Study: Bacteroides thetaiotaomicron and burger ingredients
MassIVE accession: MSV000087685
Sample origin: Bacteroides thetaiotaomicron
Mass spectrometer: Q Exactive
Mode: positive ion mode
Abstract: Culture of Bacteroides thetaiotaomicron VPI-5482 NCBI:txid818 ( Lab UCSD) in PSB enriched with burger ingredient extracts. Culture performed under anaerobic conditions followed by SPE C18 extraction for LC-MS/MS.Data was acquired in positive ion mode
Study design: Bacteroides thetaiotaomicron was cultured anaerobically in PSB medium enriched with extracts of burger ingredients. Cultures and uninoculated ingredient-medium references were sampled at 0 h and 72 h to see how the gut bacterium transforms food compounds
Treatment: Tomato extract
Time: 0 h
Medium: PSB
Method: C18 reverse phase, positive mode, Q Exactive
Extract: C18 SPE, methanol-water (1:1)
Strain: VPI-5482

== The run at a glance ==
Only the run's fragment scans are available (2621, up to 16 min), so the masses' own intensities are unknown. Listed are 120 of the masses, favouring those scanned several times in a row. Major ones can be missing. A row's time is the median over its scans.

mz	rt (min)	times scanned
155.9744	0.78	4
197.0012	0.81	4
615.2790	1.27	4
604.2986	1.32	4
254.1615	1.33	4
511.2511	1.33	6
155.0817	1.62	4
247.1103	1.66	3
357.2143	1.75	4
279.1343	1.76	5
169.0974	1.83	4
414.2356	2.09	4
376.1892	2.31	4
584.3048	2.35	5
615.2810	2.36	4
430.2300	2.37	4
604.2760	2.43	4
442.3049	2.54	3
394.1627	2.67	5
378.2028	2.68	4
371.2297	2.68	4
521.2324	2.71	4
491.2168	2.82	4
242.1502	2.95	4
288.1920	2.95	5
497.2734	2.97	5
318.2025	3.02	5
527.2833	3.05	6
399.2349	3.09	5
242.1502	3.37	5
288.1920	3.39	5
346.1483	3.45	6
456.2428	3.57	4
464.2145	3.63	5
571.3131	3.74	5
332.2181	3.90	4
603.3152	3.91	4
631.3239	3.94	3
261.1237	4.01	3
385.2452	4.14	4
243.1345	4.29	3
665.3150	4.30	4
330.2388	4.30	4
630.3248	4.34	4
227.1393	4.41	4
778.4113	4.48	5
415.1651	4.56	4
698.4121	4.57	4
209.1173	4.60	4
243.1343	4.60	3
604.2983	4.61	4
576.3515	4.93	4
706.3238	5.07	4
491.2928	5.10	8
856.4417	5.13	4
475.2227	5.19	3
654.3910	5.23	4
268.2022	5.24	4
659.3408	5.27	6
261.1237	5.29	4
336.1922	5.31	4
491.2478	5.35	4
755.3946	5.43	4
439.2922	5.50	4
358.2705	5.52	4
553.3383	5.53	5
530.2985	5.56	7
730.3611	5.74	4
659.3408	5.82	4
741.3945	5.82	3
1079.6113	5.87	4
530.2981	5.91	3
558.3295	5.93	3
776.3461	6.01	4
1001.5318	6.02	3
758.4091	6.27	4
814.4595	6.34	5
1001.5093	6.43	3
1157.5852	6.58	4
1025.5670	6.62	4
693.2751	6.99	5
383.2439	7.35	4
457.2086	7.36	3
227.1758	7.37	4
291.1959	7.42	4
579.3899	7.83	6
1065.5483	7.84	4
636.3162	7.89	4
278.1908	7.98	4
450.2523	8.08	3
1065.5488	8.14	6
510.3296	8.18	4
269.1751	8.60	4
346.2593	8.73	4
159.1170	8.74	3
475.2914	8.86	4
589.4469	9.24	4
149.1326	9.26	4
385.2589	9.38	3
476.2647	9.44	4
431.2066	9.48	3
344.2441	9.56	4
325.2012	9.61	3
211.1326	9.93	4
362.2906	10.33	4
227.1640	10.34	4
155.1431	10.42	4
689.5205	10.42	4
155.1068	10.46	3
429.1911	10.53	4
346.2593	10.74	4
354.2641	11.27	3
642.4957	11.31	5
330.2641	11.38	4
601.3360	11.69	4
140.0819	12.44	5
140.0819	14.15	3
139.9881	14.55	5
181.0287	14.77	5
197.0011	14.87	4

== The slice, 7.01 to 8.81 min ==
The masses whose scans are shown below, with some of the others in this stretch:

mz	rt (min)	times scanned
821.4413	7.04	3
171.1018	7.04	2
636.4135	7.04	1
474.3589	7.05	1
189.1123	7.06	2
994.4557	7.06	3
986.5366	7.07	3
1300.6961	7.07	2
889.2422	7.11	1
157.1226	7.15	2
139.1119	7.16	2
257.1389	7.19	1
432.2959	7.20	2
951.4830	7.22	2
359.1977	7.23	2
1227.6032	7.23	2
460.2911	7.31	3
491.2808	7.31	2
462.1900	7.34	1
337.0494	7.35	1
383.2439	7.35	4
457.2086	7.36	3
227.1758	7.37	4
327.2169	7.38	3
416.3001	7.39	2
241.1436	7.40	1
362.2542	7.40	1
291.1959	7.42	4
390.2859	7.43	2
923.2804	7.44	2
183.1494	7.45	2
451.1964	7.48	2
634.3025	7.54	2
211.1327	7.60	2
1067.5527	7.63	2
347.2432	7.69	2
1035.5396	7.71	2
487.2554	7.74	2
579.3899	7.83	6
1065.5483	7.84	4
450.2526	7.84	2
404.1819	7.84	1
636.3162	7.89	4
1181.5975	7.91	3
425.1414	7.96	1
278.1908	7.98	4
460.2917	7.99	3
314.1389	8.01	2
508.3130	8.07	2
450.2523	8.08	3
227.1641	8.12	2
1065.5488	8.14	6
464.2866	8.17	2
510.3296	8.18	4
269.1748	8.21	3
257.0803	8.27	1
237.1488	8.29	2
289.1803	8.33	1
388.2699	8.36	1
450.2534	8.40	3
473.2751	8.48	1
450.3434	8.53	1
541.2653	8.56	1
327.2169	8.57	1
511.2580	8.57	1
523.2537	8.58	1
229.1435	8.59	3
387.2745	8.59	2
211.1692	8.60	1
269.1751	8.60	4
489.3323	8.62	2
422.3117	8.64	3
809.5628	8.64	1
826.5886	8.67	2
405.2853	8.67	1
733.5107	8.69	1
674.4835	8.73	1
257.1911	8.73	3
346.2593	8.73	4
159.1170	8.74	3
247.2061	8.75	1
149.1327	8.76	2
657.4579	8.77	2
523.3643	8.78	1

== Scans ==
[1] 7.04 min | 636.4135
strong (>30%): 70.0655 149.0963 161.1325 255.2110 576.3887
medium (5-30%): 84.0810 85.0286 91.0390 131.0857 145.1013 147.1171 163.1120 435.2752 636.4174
Ion C35H58NO9+, likely [M+H]+ of C35H57NO9; structure open. Estimated probability 0.91. Class: Steroids and steroid derivatives.
Possible structures for C35H57NO9 [M+H]+ (probability):
  CC(=O)OC1CC(C)CNC12OC1CC3C4CCC5CC(OC6OC(CO)C(O)C(O)C6O)CCC5(C)C4CCC3(C)C1C2C (in silico) (0.18)
  not listed (0.82)
Annotated peaks:
  70.0655 = C4H8N+
  84.0810 = C5H10N+
  85.0286 = C4H5O2+
  91.0390 = C3H7O3+
  131.0857 = C10H11+
  145.1013 = C11H13+
  147.1171 = C11H15+
  149.0963 = C10H13O+
  161.1325 = C12H17+
  163.1120 = C11H15O+
  255.2110 = C19H27+
  435.2752 = C25H39O6+
  576.3887 = C33H54NO7+ loss of C2H4O2
  636.4174 = C35H58NO9+ (precursor)

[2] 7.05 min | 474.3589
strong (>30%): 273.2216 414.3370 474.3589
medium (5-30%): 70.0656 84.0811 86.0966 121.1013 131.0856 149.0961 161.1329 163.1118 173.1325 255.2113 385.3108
The ion is C29H48NO4+. Estimated probability 1.00. Class: Steroids and steroid derivatives.
Annotated peaks:
  70.0656 = C4H8N+
  84.0811 = C5H10N+
  86.0966 = C5H12N+
  121.1013 = C9H13+
  131.0856 = C10H11+
  149.0961 = C10H13O+
  161.1329 = C12H17+
  163.1118 = C11H15O+
  173.1325 = C13H17+
  255.2113 = C19H27+
  273.2216 = C19H29O+
  385.3108 = C26H41O2+ loss of C3H7NO2
  414.3370 = C27H44NO2+ loss of C2H4O2
  474.3589 = C29H48NO4+ (precursor)

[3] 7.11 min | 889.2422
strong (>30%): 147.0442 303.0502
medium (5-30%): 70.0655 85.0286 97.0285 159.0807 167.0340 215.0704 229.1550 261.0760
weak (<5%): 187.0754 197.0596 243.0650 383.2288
The ion is C41H45O22+. Estimated probability 0.99. Class: Flavonoids.
Annotated peaks:
  85.0286 = C4H5O2+
  97.0285 = C5H5O2+
  147.0442 = C9H7O2+
  159.0807 = C11H11O+
  167.0340 = C8H7O4+
  197.0596 = C13H9O2+
  215.0704 = C13H11O3+
  261.0760 = C14H13O5+
  303.0502 = C15H11O7+

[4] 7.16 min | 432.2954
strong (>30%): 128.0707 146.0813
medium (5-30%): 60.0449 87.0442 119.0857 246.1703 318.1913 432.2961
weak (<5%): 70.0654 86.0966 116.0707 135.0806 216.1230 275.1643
Tentative composition C22H42NO7+. Estimated probability 0.76.
Annotated peaks:
  60.0449 = C2H6NO+
  87.0442 = C4H7O2+
  119.0857 = C9H11+
  128.0707 = C6H10NO2+
  146.0813 = C6H12NO3+
  246.1703 = C12H24NO4+ loss of C10H18O3
  318.1913 = C15H28NO6+ loss of C7H14O
  432.2961 = C22H42NO7+ (precursor)

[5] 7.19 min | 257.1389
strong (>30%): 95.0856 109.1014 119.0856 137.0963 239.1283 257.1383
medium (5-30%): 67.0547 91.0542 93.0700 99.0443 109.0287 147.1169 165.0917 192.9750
The ion is C13H21O5+. Estimated probability 0.99.
Annotated peaks:
  67.0547 = C5H7+ loss of C8H14O5
  91.0542 = C7H7+ loss of C6H14O5
  93.0700 = C7H9+ loss of C6H12O5
  95.0856 = C7H11+ loss of C6H10O5
  99.0443 = C5H7O2+ loss of C8H14O3
  109.0287 = C6H5O2+ loss of C7H16O3
  109.1014 = C8H13+ loss of C5H8O5
  119.0856 = C9H11+ loss of C4H10O5
  137.0963 = C9H13O+ loss of C4H8O4
  147.1169 = C11H15+ loss of C2H6O5
  165.0917 = C10H13O2+ loss of C3H8O3
  239.1283 = C13H19O4+ loss of H2O
  257.1383 = C13H21O5+ (precursor)

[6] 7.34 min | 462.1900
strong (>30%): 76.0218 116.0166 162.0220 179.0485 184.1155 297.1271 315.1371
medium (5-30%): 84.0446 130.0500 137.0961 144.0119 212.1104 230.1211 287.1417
Ion C19H32N3O8S+, likely [M+H]+ of C19H31N3O8S; structure open. Estimated probability 0.92. Class: Carboxylic acids and derivatives.
Possible structures for C19H31N3O8S [M+H]+ (probability):
  CCCCCC(O)C=C(C=O)NC(CCC(=O)NC(CS)C(=O)NCC(=O)O)C(=O)O (0.19)
  not listed (0.81)
Annotated peaks:
  76.0218 = C2H6NS+
  84.0446 = C4H6NO+
  116.0166 = C4H6NOS+
  130.0500 = C5H8NO3+
  137.0961 = C9H13O+
  144.0119 = C5H6NO2S+
  162.0220 = C5H8NO3S+
  184.1155 = C10H18NS+
  212.1104 = C11H18NOS+
  230.1211 = C11H20NO2S+
  287.1417 = C13H23N2O3S+ loss of C6H9NO5
  297.1271 = C14H21N2O3S+ loss of C5H11NO5
  315.1371 = C14H23N2O4S+ loss of C5H9NO4

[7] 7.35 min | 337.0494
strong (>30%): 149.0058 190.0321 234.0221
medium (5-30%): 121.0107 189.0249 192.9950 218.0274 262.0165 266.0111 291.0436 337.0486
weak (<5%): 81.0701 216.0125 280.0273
Ion C14H13N2O6S+, likely [M+H]+ of C14H12N2O6S; structure open. Estimated probability 0.99. Class: Carboxylic acids and derivatives.
Annotated peaks:
  121.0107 = C7H5S+
  149.0058 = C8H5OS+ loss of C6H8N2O5
  190.0321 = C10H8NOS+ loss of C4H5NO5
  192.9950 = C9H5O3S+ loss of C5H8N2O3
  216.0125 = C11H6NO2S+ loss of C3H7NO4
  218.0274 = C11H8NO2S+ loss of C3H5NO4
  234.0221 = C11H8NO3S+ loss of C3H5NO3
  262.0165 = C12H8NO4S+ loss of C2H5NO2
  266.0111 = C11H8NO5S+ loss of C3H5NO
  280.0273 = C12H10NO5S+ loss of C2H3NO
  291.0436 = C13H11N2O4S+ loss of CH2O2
  337.0486 = C14H13N2O6S+ (precursor)

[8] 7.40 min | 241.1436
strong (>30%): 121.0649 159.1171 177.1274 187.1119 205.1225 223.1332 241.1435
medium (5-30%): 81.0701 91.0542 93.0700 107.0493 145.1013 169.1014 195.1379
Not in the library, but it fragments like Isolactarorufin (CC1(C)CC2C(C1)C(C)(O)C13CC1(COC3=O)C2O) offset by -26.0157 = -C2H2. So [M+H]+ of C13H20O4. Treat the relationship as a lead only.
Annotated peaks:
  81.0701 = C6H9+ loss of C7H12O4
  91.0542 = C7H7+ loss of C6H14O4
  93.0700 = C7H9+ loss of C6H12O4
  107.0493 = C7H7O+ loss of C6H14O3
  121.0649 = C8H9O+ loss of C5H12O3
  145.1013 = C11H13+
  159.1171 = C12H15+
  169.1014 = C13H13+
  177.1274 = C12H17O+ loss of CH2O2 + H2O
  187.1119 = C13H15O+ loss of 3 H2O
  195.1379 = C12H19O2+ loss of CH2O2
  205.1225 = C13H17O2+ loss of 2 H2O
  223.1332 = C13H19O3+ loss of H2O
  241.1435 = C13H21O4+ (precursor)

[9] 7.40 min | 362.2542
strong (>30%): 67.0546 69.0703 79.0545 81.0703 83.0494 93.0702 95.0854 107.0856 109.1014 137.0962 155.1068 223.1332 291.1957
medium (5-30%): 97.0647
Ion C18H36NO6+, likely [M+NH4]+ of C18H32O6; structure open. Estimated probability 0.99.
Possible structures for C18H32O6 [M+NH4]+ (probability):
  delta14-9-PhytoF, CCC(O)C=CC(O)C1CC(O)C(CCCCCCCC(=O)O)O1 (0.05)
  delta10-13-PhytoF, CCC1OC(C(O)C=CC(O)CCCCCCCC(=O)O)CC1O (0.04)
  delta14-10-PhytoF, CCC(O)C=CC1OC(C(O)CCCCCCCC(=O)O)CC1O (0.04)
  FA 18:2+4O, CCC(O)C1CC(O)C(C=CC(O)CCCCCCCC(=O)O)O1 (0.03)
  not listed (0.84)
Annotated peaks:
  67.0546 = C5H7+
  69.0703 = C5H9+
  79.0545 = C6H7+
  81.0703 = C6H9+
  83.0494 = C5H7O+
  93.0702 = C7H9+
  95.0854 = C7H11+
  97.0647 = C6H9O+
  107.0856 = C8H11+
  109.1014 = C8H13+
  137.0962 = C9H13O+
  155.1068 = C9H15O2+
  291.1957 = C18H27O3+

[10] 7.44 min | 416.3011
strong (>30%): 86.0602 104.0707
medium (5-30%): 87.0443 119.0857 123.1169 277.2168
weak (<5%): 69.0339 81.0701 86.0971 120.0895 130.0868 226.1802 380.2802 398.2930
Ion C22H42NO6+, likely [M+H]+ of C22H41NO6; structure open. Estimated probability 0.73.
Annotated peaks:
  69.0339 = C4H5O+
  81.0701 = C6H9+
  86.0602 = C4H8NO+
  87.0443 = C4H7O2+
  104.0707 = C4H10NO2+
  119.0857 = C9H11+
  123.1169 = C9H15+
  226.1802 = C13H24NO2+ loss of C9H18O4

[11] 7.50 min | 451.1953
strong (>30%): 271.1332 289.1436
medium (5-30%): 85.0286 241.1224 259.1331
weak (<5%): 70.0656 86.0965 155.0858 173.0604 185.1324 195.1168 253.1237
Ion C23H31O9+, likely [M+H]+ of C23H30O9; structure open. Estimated probability 0.86.
Annotated peaks:
  85.0286 = C4H5O2+
  241.1224 = C16H17O2+
  259.1331 = C16H19O3+ loss of C7H12O6
  271.1332 = C17H19O3+ loss of C6H12O6
  289.1436 = C17H21O4+ loss of C6H10O5

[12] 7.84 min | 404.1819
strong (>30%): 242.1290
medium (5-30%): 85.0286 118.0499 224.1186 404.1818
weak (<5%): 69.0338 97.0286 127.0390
Ion C20H26N3O6+, likely [M+H]+ of C20H25N3O6; structure open. Estimated probability 0.76.
Annotated peaks:
  85.0286 = C4H5O2+
  97.0286 = C5H5O2+
  118.0499 = C4H8NO3+
  224.1186 = C14H14N3+ loss of C6H12O6
  242.1290 = C14H16N3O+ loss of C6H10O5
  404.1818 = C20H26N3O6+ (precursor)

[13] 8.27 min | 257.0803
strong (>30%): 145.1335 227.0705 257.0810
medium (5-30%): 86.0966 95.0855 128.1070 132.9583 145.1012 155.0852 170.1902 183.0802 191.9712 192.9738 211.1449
Precursor loses CH2O to 227.0705, C2H2O3 to 183.0802. Low-mass fragments fit 155.0852 C12H11+, 145.1012 C11H13+, 128.1070 C7H14NO+, 95.0855 C7H11+, 86.0966 C5H12N+. Often a marker: 86.0966 (leucine or isoleucine immonium); isomers are possible. No formula scored well. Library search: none.

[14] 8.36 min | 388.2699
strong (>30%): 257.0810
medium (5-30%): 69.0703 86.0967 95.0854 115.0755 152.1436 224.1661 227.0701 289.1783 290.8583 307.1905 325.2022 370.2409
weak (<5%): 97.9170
Tentative composition C20H38NO6+. This ion alone may not settle the call. Much of the strong signal is not assigned to this ion.

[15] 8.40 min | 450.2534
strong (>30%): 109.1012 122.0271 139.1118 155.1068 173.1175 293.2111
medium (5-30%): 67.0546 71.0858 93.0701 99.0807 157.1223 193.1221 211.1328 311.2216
Ion C21H40NO7S+, likely [M+H]+ of C21H39NO7S; structure open. Estimated probability 0.88.
Annotated peaks:
  67.0546 = C5H7+
  71.0858 = C5H11+
  93.0701 = C7H9+
  99.0807 = C6H11O+
  109.1012 = C8H13+
  122.0271 = C3H8NO2S+
  139.1118 = C9H15O+
  155.1068 = C9H15O2+
  157.1223 = C9H17O2+
  173.1175 = C9H17O3+
  193.1221 = C12H17O2+
  211.1328 = C12H19O3+
  293.2111 = C18H29O3+
  311.2216 = C18H31O4+ loss of C3H9NO3S

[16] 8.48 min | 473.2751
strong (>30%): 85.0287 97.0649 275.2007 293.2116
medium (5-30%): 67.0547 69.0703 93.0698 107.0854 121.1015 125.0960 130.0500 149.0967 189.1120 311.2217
Precursor loses C6H10O5 to 311.2217, C6H12O6 to 293.2116. Low-mass fragments fit 149.0967 C10H13O+, 130.0500 C5H8NO3+, 125.0960 C8H13O+, 121.1015 C9H13+, 107.0854 C8H11+, 97.0649 C6H9O+, 93.0698 C7H9+, 85.0287 C4H5O2+, 69.0703 C5H9+, 67.0547 C5H7+. No formula scored well. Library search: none.

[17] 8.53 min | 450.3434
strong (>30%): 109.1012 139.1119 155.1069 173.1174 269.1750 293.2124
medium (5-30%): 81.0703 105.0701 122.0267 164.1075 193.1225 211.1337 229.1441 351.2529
Tentative composition C23H48NO7+. Estimated probability 0.50.
Annotated peaks:
  81.0703 = C6H9+
  105.0701 = C8H9+
  109.1012 = C8H13+
  139.1119 = C9H15O+
  155.1069 = C9H15O2+
  164.1075 = C10H14NO+
  173.1174 = C9H17O3+
  193.1225 = C12H17O2+
  211.1337 = C12H19O3+
  229.1441 = C12H21O4+
  351.2529 = C21H35O4+

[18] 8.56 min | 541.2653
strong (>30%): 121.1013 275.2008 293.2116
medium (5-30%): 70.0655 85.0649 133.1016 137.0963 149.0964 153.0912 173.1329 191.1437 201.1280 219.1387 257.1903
Low-mass fragments fit 173.1329 C13H17+, 149.0964 C10H13O+, 137.0963 C9H13O+, 133.1016 C10H13+, 121.1013 C9H13+, 85.0649 C5H9O+, 70.0655 C4H8N+. Often a marker: 70.0655 (proline immonium); isomers are possible. No formula scored well. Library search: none.

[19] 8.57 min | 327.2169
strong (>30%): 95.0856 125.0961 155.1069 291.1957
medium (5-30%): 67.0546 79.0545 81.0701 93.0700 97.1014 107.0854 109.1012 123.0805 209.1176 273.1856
Precursor loses 2 H2O to 291.1957, 3 H2O to 273.1856. Low-mass fragments fit 155.1069 C9H15O2+, 125.0961 C8H13O+, 123.0805 C8H11O+, 109.1012 C8H13+, 107.0854 C8H11+, 97.1014 C7H13+, 95.0856 C7H11+, 93.0700 C7H9+, 81.0701 C6H9+, 79.0545 C6H7+, 67.0546 C5H7+. No formula scored well. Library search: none.

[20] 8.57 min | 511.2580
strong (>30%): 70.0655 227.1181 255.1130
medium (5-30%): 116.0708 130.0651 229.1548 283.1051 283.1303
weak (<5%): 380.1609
Ion C27H35N4O6+, likely [M+H]+ of C27H34N4O6; structure open. This scan alone may not settle the call. Estimated probability 0.77.
Annotated peaks:
  70.0655 = C4H8N+
  116.0708 = C5H10NO2+
  130.0651 = C9H8N+
  227.1181 = C14H15N2O+
  229.1548 = C11H21N2O3+
  255.1130 = C15H15N2O2+
  283.1051 = C13H17NO6+•

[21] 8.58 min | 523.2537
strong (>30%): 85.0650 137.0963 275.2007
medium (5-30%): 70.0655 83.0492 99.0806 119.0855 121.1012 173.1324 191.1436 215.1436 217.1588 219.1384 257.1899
Low-mass fragments fit 173.1324 C13H17+, 137.0963 C9H13O+, 121.1012 C9H13+, 119.0855 C9H11+, 99.0806 C6H11O+, 85.0650 C5H9O+, 83.0492 C5H7O+, 70.0655 C4H8N+. No formula scored well. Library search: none.

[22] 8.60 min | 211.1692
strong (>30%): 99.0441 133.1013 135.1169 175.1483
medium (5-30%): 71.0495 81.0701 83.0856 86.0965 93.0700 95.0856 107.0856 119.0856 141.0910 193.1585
Precursor loses H2O to 193.1585, 2 H2O to 175.1483. Low-mass fragments fit 141.0910 C8H13O2+, 135.1169 C10H15+, 107.0856 C8H11+, 99.0441 C5H7O2+, 95.0856 C7H11+, 93.0700 C7H9+, 83.0856 C6H11+, 81.0701 C6H9+, 71.0495 C4H7O+. No formula scored well. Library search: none.

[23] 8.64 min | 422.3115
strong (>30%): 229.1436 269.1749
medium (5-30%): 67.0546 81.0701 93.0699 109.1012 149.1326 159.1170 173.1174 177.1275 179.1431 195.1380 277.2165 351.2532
Tentative composition C21H44NO7+. Estimated probability 0.90.
Annotated peaks:
  67.0546 = C5H7+
  81.0701 = C6H9+
  93.0699 = C7H9+
  109.1012 = C8H13+
  149.1326 = C11H17+
  159.1170 = C12H15+
  173.1174 = C9H17O3+
  177.1275 = C12H17O+
  179.1431 = C12H19O+
  195.1380 = C12H19O2+
  229.1436 = C12H21O4+
  277.2165 = C18H29O2+
  351.2532 = C21H35O4+

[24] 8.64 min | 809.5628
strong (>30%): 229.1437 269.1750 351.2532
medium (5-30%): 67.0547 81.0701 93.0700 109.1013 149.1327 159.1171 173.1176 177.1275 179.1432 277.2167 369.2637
Tentative composition C42H81O14+. This ion alone may not settle the call. Estimated probability 0.69.
Annotated peaks:
  67.0547 = C5H7+
  81.0701 = C6H9+
  93.0700 = C7H9+
  109.1013 = C8H13+
  149.1327 = C11H17+
  159.1171 = C12H15+
  173.1176 = C9H17O3+
  177.1275 = C12H17O+
  179.1432 = C12H19O+
  229.1437 = C12H21O4+
  269.1750 = C15H25O4+
  277.2167 = C18H29O2+
  351.2532 = C21H35O4+
  369.2637 = C21H37O5+

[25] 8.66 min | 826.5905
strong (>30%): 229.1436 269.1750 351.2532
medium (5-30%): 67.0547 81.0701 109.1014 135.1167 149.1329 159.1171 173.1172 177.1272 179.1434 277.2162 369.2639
Tentative composition C42H84NO14+. This ion alone may not settle the call. Estimated probability 0.73.
Annotated peaks:
  67.0547 = C5H7+
  81.0701 = C6H9+
  109.1014 = C8H13+
  135.1167 = C10H15+
  149.1329 = C11H17+
  159.1171 = C12H15+
  173.1172 = C9H17O3+
  177.1272 = C12H17O+
  179.1434 = C12H19O+
  229.1436 = C12H21O4+
  269.1750 = C15H25O4+
  277.2162 = C18H29O2+
  351.2532 = C21H35O4+
  369.2639 = C21H37O5+

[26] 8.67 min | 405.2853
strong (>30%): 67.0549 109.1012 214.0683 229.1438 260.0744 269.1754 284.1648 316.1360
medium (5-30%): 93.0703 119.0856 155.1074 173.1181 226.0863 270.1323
Tentative composition C21H41O7+. This ion alone may not settle the call. Much of the strong signal is not assigned to this ion.

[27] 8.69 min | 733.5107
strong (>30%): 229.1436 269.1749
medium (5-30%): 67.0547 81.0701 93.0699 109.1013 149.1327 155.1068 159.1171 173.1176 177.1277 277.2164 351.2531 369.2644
Tentative formulas, best first: C39H73O12+ 0.71. If right, neutral C39H72O12, [M+H]+. If C39H73O12+: assigned product ions: 369.2644 C21H37O5+, 351.2531 C21H35O4+, 277.2164 C18H29O2+, 269.1749 C15H25O4+, 229.1436 C12H21O4+, 177.1277 C12H17O+, 173.1176 C9H17O3+, 159.1171 C12H15+, 155.1068 C9H15O2+, 149.1327 C11H17+, 109.1013 C8H13+, 93.0699 C7H9+, 81.0701 C6H9+, 67.0547 C5H7+. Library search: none.

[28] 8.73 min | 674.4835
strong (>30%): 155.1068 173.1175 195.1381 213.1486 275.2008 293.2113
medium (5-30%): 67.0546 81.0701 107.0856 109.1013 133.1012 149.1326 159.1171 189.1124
Ion C36H68NO10+, likely [M+NH4]+ of C36H64O10; structure open. Estimated probability 0.70.
Annotated peaks:
  67.0546 = C5H7+
  81.0701 = C6H9+
  107.0856 = C8H11+
  109.1013 = C8H13+
  133.1012 = C10H13+
  149.1326 = C11H17+
  155.1068 = C9H15O2+
  159.1171 = C12H15+
  173.1175 = C9H17O3+
  189.1124 = C9H17O4+
  195.1381 = C12H19O2+
  213.1486 = C12H21O3+
  275.2008 = C18H27O2+
  293.2113 = C18H29O3+

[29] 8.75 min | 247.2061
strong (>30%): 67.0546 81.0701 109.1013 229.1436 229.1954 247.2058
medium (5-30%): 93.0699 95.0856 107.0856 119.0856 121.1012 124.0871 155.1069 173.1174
The ion is C17H27O+. Estimated probability 1.00.
Annotated peaks:
  67.0546 = C5H7+ loss of C12H20O
  81.0701 = C6H9+ loss of C11H18O
  93.0699 = C7H9+ loss of C10H18O
  95.0856 = C7H11+ loss of C10H16O
  107.0856 = C8H11+ loss of C9H16O
  109.1013 = C8H13+ loss of C9H14O
  119.0856 = C9H11+ loss of C8H16O
  121.1012 = C9H13+ loss of C8H14O
  229.1954 = C17H25+ loss of H2O
  247.2058 = C17H27O+ (precursor)

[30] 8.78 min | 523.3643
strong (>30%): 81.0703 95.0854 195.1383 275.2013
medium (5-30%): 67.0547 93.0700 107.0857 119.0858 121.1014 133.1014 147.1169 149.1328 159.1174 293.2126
Tentative composition C30H51O7+. Estimated probability 0.65.
Annotated peaks:
  67.0547 = C5H7+
  81.0703 = C6H9+
  93.0700 = C7H9+
  95.0854 = C7H11+
  107.0857 = C8H11+
  119.0858 = C9H11+
  121.1014 = C9H13+
  133.1014 = C10H13+
  147.1169 = C11H15+
  149.1328 = C11H17+
  159.1174 = C12H15+
  195.1383 = C12H19O2+
  275.2013 = C18H27O2+

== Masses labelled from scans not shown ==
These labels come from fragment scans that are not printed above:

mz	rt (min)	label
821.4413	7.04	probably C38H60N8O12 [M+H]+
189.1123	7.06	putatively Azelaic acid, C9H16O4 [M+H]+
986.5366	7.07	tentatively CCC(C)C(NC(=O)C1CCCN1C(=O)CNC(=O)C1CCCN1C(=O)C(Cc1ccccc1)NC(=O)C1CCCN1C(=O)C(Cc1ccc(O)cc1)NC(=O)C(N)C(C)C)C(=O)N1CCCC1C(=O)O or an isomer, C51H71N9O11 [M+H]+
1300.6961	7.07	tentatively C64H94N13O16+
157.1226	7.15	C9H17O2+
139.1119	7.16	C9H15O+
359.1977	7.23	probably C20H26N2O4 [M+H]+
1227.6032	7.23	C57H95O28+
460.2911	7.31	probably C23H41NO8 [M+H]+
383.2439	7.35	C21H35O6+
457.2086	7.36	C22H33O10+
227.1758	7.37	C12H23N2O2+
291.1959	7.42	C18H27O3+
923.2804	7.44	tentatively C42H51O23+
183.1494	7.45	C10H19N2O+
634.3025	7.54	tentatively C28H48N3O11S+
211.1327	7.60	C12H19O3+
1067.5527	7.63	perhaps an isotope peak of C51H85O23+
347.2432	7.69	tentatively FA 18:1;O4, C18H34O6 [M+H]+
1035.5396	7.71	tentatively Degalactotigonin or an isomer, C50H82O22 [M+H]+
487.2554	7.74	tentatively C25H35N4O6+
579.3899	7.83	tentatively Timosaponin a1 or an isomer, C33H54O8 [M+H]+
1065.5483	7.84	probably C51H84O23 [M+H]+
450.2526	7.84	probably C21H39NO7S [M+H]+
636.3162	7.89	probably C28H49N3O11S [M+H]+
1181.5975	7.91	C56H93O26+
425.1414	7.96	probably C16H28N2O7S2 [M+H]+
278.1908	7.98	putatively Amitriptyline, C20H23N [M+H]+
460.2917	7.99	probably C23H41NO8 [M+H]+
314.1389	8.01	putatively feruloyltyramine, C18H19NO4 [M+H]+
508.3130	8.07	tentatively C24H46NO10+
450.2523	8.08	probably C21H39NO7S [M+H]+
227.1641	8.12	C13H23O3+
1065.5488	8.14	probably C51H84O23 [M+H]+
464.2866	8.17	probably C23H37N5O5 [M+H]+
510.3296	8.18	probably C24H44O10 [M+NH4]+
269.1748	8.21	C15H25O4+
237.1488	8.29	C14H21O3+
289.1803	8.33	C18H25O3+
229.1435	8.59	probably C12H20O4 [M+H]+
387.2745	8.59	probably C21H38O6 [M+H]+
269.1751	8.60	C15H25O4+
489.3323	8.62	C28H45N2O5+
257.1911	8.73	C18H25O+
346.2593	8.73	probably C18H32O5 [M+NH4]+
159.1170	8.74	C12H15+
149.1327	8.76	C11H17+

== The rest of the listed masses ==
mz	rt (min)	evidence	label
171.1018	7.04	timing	probably [M+H-H2O]+ of the molecule that gives 189.1123 (putatively Azelaic acid)
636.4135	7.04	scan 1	probably C35H57NO9 [M+H]+
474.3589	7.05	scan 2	C29H48NO4+
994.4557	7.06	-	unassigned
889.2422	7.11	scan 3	C41H45O22+
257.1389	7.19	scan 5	C13H21O5+
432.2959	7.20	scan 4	tentatively C22H42NO7+
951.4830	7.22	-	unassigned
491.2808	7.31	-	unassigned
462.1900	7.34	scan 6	probably C19H31N3O8S [M+H]+
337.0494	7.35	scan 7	probably C14H12N2O6S [M+H]+
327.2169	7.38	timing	probably [M+H-H2O]+ of the molecule that gives 362.2542 (C18H32O6)
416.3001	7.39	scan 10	probably C22H41NO6 [M+H]+
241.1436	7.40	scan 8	probably C13H20O4 [M+H]+
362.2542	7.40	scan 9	probably C18H32O6 [M+NH4]+
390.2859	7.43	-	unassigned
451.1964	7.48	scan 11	probably C23H30O9 [M+H]+
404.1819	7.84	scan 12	probably C20H25N3O6 [M+H]+
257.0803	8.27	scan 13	unassigned
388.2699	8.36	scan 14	tentatively C20H38NO6+ (the spectrum may be mixed)
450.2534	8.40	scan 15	probably C21H39NO7S [M+H]+
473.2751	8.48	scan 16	unassigned
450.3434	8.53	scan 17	tentatively C23H48NO7+
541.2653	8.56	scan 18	unassigned
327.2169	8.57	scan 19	unassigned
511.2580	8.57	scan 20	probably C27H34N4O6 [M+H]+
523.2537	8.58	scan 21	unassigned
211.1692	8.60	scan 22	unassigned
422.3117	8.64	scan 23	tentatively C21H44NO7+
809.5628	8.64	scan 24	tentatively C42H81O14+
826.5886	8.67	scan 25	tentatively C42H84NO14+
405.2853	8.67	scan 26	tentatively C21H41O7+ (the spectrum may be mixed)
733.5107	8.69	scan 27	unassigned
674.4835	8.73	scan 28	probably C36H64O10 [M+NH4]+
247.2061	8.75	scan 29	C17H27O+
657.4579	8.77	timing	probably [M+H]+ of the molecule that gives 674.4835 (C36H64O10)
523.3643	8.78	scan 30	tentatively C30H51O7+

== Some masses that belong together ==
- At 7.06 min, 2 masses probably come from one molecule, putatively Azelaic acid (C9H16O4): 189.1123 [M+H]+ and 171.1018 [M+H-H2O]+.
- At 7.40 min, 2 masses probably come from one molecule, C18H32O6: 362.2542 [M+NH4]+ and 327.2169 [M+H-H2O]+.
- At 8.73 min, 2 masses probably come from one molecule, C36H64O10: 674.4835 [M+NH4]+ and 657.4579 [M+H]+.